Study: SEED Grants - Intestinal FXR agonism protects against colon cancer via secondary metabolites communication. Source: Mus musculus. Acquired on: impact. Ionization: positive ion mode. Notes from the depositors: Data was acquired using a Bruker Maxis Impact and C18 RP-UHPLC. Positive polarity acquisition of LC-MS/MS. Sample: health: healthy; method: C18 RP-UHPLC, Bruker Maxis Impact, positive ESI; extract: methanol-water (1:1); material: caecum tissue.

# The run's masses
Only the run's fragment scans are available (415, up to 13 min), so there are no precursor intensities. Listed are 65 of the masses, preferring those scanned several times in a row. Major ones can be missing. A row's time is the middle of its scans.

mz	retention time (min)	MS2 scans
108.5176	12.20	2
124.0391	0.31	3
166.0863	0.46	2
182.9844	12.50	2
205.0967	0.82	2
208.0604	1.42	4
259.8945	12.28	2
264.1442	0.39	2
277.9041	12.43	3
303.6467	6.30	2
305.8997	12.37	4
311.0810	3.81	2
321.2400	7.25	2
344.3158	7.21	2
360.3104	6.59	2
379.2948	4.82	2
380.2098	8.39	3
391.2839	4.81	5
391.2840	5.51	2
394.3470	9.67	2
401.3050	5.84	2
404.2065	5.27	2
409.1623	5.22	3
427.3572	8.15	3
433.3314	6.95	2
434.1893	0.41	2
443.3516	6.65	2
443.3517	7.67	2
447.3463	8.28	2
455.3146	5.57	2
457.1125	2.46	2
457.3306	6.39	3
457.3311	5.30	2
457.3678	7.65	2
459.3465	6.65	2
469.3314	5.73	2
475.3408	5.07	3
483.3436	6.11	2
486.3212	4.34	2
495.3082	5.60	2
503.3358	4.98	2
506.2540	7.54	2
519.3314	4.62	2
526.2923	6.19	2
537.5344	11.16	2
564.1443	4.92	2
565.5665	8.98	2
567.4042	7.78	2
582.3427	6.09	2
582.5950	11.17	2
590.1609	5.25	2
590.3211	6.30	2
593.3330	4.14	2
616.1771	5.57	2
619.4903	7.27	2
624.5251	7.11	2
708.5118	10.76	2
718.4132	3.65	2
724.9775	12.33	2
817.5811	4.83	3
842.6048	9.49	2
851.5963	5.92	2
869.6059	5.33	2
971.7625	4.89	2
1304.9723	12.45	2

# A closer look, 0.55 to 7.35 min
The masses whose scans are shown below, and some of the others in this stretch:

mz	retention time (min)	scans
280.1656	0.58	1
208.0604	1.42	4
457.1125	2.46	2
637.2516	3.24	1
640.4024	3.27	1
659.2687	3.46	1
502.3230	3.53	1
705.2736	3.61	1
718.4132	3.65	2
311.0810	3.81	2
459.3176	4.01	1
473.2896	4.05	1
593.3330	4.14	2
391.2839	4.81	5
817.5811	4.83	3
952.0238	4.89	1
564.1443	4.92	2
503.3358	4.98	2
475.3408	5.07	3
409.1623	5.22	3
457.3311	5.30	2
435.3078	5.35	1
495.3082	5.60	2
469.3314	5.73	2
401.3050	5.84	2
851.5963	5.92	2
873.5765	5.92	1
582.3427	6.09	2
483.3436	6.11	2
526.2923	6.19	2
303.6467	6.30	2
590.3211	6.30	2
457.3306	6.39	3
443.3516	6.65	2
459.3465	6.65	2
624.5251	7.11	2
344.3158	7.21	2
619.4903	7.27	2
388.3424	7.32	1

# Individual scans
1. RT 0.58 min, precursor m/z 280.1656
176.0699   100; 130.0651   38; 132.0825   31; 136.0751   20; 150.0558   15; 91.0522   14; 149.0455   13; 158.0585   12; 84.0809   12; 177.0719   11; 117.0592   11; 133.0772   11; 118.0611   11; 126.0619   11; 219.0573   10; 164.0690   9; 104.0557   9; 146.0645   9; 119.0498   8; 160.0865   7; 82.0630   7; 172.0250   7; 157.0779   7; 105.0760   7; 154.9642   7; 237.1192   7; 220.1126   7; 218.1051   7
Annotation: Tentative composition C14H22N3O3+.
Peak assignments: 176.0699: C10H10NO2+; 160.0865: C9H10N3+; 150.0558: C8H8NO2+; 136.0751: C8H10NO+; 130.0651: C9H8N+; 119.0498: C8H7O+; 118.0611: C3H8N3O2+; 84.0809: C5H10N+

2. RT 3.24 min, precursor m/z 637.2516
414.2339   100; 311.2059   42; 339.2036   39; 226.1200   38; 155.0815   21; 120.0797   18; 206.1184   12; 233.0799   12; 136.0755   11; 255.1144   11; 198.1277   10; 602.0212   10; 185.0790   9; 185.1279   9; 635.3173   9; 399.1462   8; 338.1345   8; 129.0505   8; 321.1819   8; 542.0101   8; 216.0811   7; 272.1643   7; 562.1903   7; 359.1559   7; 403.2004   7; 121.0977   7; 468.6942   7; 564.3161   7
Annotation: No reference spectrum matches. No formula scored well. Fragments with one fitting formula: 155.0815 C7H11N2O2+, 136.0755 C8H10NO+.

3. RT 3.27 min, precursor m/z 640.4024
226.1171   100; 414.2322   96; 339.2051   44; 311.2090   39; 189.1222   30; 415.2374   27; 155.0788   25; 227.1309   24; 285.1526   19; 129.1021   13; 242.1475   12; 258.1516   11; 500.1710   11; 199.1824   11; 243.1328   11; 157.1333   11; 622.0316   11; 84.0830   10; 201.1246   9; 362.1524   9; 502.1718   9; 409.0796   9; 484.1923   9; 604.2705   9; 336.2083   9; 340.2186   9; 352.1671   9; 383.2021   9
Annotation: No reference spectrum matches. No formula scored well. Fragments with one fitting formula: 157.1333 C8H17N2O+, 129.1021 C6H13N2O+.

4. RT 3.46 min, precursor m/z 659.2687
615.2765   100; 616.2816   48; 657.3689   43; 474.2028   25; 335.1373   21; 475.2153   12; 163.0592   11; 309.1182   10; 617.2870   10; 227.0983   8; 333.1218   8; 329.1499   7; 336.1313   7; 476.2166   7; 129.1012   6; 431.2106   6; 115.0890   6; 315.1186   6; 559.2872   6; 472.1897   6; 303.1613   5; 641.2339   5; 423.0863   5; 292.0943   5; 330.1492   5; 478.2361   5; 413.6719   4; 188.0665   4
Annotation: Ion C33H40N4NaO9+, likely [M+Na]+ of C33H40N4O9; structure open. This ion alone may not settle the call.
Peak assignments: 615.2765: C32H40N4NaO7+; 559.2872: C30H40N4NaO5+; 475.2153: C21H32N4NaO7+; 336.1313: C17H19N3NaO3+; 292.0943: C16H15NNaO3+; 227.0983: C5H15N4O6+; 188.0665: C6H10N3O4+; 129.1012: C6H13N2O+

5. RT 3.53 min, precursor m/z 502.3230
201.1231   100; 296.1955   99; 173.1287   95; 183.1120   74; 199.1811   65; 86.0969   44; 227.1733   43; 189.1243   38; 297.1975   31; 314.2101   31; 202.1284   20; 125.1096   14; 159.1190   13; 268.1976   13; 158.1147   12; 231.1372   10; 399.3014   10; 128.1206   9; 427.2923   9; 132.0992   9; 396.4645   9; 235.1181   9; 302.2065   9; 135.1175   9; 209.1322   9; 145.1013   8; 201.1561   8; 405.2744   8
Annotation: Ion C23H44N5O7+, likely [M+H]+ of C23H43N5O7; structure open.
Peak assignments: 314.2101: C20H28NO2+; 302.2065: C14H28N3O4+; 296.1955: C15H26N3O3+; 268.1976: C9H26N5O4+; 231.1372: C15H19O2+; 209.1322: C16H17+; 201.1231: C9H17N2O3+; 199.1811: C11H23N2O+; 183.1120: C9H15N2O2+; 173.1287: C8H17N2O2+; 145.1013: C11H13+; 135.1175: C10H15+; 86.0969: C5H12N+

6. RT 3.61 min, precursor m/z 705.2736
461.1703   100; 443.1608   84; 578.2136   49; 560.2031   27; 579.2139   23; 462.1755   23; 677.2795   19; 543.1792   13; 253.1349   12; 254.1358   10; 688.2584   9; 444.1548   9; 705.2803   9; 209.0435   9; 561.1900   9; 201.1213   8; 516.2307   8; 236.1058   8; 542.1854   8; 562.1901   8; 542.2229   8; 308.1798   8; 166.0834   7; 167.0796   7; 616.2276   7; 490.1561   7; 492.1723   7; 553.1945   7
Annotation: Level 4: C38H34F2N8O4 | [M+H]+.
Peak assignments: 705.2803: C38H35F2N8O4+ precursor; 677.2795: C37H35F2N8O3+; 543.1792: C36H23N4O2+; 308.1798: C21H23FN+

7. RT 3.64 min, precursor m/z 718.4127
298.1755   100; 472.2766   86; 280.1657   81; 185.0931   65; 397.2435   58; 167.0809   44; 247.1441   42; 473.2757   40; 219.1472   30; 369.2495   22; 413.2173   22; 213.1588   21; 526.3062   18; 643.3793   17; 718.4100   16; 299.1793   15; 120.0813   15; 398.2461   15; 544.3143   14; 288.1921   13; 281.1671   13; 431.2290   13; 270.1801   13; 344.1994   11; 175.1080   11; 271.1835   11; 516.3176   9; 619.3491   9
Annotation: Ion C35H56N7O9+, likely [M+H]+ of C35H55N7O9; structure open. Class: Polypeptides.
Peak assignments: 718.4100: C35H56N7O9+ precursor; 643.3793: C33H51N6O7+; 526.3062: C33H40N3O3+; 472.2766: C21H38N5O7+; 431.2290: C22H31N4O5+; 369.2495: C18H33N4O4+; 298.1755: C14H24N3O4+; 280.1657: C14H22N3O3+; 270.1801: C13H24N3O3+; 247.1441: C14H19N2O2+; 213.1588: C11H21N2O2+; 175.1080: C7H15N2O3+; 167.0809: C8H11N2O2+; 120.0813: C8H10N+
Ranked candidates for C35H55N7O9 [M+H]+: CC(C)CC(NC(=O)C(CO)NC(=O)C1CCCN1C(=O)C(Cc1ccccc1)NC(=O)C(N)C(C)C)C(=O)NC(C(=O)NCC(=O)O)C(C)C (in silico) 0.14; not listed 0.86

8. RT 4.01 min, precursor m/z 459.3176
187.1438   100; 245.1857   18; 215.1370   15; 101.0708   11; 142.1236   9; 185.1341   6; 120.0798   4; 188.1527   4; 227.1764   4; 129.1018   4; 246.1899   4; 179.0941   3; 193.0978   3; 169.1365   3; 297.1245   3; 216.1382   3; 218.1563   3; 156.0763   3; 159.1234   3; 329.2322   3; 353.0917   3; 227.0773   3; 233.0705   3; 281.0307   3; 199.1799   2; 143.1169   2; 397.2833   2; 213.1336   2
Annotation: Ion C22H43N4O6+, likely [M+H]+ of C22H42N4O6; structure open.
Peak assignments: 245.1857: C12H25N2O3+; 187.1438: C9H19N2O2+; 120.0798: C8H10N+; 101.0708: C4H9N2O+

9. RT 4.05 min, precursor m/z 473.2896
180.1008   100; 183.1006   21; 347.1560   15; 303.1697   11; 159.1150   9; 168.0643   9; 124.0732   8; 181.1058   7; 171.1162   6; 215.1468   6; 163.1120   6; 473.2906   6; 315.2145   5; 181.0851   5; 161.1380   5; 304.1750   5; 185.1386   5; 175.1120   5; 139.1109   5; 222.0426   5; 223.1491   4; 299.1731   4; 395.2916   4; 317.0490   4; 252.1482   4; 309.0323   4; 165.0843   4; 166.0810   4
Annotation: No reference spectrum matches. No formula scored well. Fragments with one fitting formula: 171.1162 C13H15+, 163.1120 C11H15O+.

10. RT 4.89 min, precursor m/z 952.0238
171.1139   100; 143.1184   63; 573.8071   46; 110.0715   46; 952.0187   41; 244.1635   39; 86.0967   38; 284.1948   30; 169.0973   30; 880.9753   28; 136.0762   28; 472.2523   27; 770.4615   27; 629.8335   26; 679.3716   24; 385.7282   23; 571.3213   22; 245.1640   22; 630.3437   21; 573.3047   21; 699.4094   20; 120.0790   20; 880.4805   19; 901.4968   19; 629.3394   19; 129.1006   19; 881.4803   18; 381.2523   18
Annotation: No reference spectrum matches. No formula scored well. Fragments with one fitting formula: 169.0973 C8H13N2O2+, 143.1184 C7H15N2O+, 136.0762 C8H10NO+, 86.0967 C5H12N+. Commonly read as 136.0762 (tyrosine immonium), 86.0967 (leucine or isoleucine immonium), though other structures fit.

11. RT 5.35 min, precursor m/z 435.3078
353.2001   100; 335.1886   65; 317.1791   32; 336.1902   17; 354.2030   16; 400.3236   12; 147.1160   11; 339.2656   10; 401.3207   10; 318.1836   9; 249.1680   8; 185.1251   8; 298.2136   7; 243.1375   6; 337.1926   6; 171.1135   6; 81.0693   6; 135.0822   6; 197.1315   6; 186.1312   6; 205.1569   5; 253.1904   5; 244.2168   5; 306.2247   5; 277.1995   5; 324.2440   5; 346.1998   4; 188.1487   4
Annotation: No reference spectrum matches. No formula scored well. Fragments with one fitting formula: 147.1160 C11H15+, 81.0693 C6H9+.

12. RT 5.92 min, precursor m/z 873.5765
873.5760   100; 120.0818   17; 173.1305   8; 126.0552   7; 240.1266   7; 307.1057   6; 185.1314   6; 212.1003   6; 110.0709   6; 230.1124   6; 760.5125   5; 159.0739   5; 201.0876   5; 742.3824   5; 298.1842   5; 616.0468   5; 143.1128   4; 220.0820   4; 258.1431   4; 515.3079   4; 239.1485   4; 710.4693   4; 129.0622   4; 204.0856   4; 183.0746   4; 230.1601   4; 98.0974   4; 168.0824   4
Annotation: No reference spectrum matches. No formula scored well. Fragments with one fitting formula: 126.0552 C6H8NO2+, 110.0709 C5H8N3+. Commonly read as 110.0709 (histidine immonium), though other structures fit.

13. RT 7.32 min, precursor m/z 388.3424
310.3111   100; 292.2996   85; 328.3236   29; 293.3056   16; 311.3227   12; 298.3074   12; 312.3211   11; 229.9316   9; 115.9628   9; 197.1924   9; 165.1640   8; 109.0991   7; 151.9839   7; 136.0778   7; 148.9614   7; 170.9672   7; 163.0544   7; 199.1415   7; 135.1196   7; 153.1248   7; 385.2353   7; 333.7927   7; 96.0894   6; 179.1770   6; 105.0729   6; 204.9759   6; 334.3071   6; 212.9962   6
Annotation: Composition C22H46NO4+; not identified further.
Peak assignments: 310.3111: C20H40NO+; 292.2996: C20H38N+; 165.1640: C12H21+

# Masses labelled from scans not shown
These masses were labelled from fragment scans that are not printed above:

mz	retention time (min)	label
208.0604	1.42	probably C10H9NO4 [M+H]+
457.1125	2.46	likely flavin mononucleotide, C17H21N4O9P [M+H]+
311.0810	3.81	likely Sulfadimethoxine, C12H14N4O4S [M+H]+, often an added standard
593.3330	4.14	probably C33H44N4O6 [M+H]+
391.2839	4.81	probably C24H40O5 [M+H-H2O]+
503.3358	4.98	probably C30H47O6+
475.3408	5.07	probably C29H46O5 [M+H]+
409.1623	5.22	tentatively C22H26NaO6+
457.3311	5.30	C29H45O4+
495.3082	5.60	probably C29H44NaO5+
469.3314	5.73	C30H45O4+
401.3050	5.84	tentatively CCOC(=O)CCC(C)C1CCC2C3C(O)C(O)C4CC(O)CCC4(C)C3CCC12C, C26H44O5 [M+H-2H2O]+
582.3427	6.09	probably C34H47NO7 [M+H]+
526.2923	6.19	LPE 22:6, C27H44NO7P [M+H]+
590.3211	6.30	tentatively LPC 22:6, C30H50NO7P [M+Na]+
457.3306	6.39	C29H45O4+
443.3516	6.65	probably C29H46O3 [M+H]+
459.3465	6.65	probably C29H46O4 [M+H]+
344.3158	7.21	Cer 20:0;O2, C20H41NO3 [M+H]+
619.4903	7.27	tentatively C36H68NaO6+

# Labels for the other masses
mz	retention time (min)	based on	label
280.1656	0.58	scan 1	tentatively C14H22N3O3+
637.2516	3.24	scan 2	not assigned
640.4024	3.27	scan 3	not assigned
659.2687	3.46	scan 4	probably C33H40N4O9 [M+Na]+
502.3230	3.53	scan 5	probably C23H43N5O7 [M+H]+
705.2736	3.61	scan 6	probably C38H34F2N8O4 [M+H]+
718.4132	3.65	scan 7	probably C35H55N7O9 [M+H]+
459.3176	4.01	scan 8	probably C22H42N4O6 [M+H]+
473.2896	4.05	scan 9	not assigned
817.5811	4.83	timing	probably [2M+H]+ of the molecule that gives 391.2839 (C24H40O5)
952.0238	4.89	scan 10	not assigned
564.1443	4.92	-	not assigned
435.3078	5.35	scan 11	not assigned
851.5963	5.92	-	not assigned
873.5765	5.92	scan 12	not assigned
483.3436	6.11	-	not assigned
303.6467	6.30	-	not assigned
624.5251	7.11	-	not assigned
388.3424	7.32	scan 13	C22H46NO4+

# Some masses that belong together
- At 4.81 min, 2 masses probably come from one molecule, C24H40O5: 391.2839 [M+H-H2O]+ and 817.5811 [2M+H]+.